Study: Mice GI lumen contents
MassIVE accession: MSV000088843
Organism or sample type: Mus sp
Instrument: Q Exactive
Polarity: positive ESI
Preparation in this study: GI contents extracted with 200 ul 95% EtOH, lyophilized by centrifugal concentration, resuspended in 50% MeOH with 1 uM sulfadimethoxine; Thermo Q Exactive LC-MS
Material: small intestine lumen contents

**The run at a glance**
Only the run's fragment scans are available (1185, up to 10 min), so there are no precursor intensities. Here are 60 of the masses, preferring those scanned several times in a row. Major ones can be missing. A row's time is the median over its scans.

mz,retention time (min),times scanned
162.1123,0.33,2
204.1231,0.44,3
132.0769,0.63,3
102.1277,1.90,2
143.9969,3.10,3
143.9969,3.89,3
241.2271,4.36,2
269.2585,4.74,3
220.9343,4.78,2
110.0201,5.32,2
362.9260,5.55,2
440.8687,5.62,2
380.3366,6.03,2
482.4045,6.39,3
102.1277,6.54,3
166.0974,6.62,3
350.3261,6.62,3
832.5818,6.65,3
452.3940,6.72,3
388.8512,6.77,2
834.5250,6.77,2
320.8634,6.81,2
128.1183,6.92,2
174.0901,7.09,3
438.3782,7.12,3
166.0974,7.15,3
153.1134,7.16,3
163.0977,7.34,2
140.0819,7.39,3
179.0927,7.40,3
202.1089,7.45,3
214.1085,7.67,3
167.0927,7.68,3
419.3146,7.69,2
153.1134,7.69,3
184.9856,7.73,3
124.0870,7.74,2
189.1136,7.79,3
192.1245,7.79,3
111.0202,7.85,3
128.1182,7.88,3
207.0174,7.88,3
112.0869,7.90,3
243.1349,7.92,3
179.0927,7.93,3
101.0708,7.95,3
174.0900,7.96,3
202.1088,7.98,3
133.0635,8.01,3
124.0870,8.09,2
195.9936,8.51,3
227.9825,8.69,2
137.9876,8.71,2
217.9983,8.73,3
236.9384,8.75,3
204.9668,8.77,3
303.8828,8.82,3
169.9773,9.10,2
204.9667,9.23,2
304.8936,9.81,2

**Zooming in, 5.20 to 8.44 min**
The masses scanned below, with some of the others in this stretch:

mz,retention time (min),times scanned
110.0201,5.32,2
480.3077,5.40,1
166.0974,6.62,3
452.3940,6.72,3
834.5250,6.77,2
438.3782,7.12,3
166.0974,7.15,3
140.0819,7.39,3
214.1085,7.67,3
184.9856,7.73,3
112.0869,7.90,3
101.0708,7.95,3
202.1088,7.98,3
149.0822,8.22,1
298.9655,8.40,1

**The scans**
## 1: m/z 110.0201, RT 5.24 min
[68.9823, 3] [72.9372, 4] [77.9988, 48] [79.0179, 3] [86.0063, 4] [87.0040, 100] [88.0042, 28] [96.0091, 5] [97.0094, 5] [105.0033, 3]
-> Reads as inorganic or metal-containing ion. (p = 0.91)

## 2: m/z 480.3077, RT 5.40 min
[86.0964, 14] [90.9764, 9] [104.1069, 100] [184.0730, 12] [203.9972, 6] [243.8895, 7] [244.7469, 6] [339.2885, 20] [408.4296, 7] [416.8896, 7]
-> The ion is C23H47NO7P+. (p = 1.00). Class: Glycerophospholipids.
Peak formulas, by exact mass: 86.0964 = C5H12N+; 104.1069 = C5H14NO+; 184.0730 = C5H15NO4P+; 339.2885 = C21H39O3+

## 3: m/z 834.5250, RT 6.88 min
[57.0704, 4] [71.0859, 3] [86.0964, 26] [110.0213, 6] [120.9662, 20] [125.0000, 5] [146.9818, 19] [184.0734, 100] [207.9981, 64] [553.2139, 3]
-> Tentative composition C44H78NNaO10P+. (p = 0.82). Class: Glycerophospholipids.
Peak formulas, by exact mass: 57.0704 = C4H9+; 86.0964 = C5H12N+; 110.0213 = C3H5NNaO2+; 146.9818 = C2H5NaO4P+; 207.9981 = C3H8NNaO6P+

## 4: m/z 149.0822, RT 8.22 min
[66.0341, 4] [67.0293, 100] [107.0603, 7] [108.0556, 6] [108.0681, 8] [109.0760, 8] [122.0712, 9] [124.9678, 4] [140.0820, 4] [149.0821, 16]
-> Likely formula C7H8N4 ([M+H]+, ion C7H9N4+). (p = 0.80).
Structure candidates for C7H8N4 [M+H]+, most likely first: (2,6-dimethylpyrimidin-4-yl)cyanamide, Cc1cc(NC#N)nc(C)n1 (0.40); (4,6-Dimethylpyrimidin-2-yl)cyanamide, Cc1cc(C)nc(NC#N)n1 (0.14); 5,7-dimethyl-[1,2,4]triazolo[1,5-a]pyrimidine, Cc1cc(C)n2ncnc2n1 (0.10); none of these (0.36)
Peak formulas, by exact mass: 66.0341 = C4H4N+ loss of C3H5N3; 67.0293 = C3H3N2+ loss of C4H6N2; 107.0603 = C6H7N2+ loss of CH2N2; 108.0556 = C5H6N3+ loss of C2H3N; 109.0760 = C6H9N2+ loss of CN2; 122.0712 = C6H8N3+ loss of HCN; 149.0821 = C7H9N4+ precursor

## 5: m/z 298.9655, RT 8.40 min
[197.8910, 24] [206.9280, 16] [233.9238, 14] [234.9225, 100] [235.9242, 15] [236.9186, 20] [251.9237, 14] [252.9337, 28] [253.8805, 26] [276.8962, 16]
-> Reads as inorganic or metal-containing ion. (p = 0.80)

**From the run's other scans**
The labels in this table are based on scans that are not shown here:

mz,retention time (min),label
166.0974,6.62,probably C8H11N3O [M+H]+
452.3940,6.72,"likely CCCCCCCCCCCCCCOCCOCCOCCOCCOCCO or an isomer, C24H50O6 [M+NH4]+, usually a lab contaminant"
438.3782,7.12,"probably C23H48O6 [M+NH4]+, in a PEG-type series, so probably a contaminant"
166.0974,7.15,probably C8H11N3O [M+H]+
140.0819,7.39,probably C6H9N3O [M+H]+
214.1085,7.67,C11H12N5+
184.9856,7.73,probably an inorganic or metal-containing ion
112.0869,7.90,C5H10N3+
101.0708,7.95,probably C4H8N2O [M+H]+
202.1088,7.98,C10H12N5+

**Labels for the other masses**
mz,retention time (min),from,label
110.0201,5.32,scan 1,probably an inorganic or metal-containing ion
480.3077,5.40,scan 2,C23H47NO7P+
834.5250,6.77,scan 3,tentatively C44H78NNaO10P+
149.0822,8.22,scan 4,probably C7H8N4 [M+H]+
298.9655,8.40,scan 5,probably an inorganic or metal-containing ion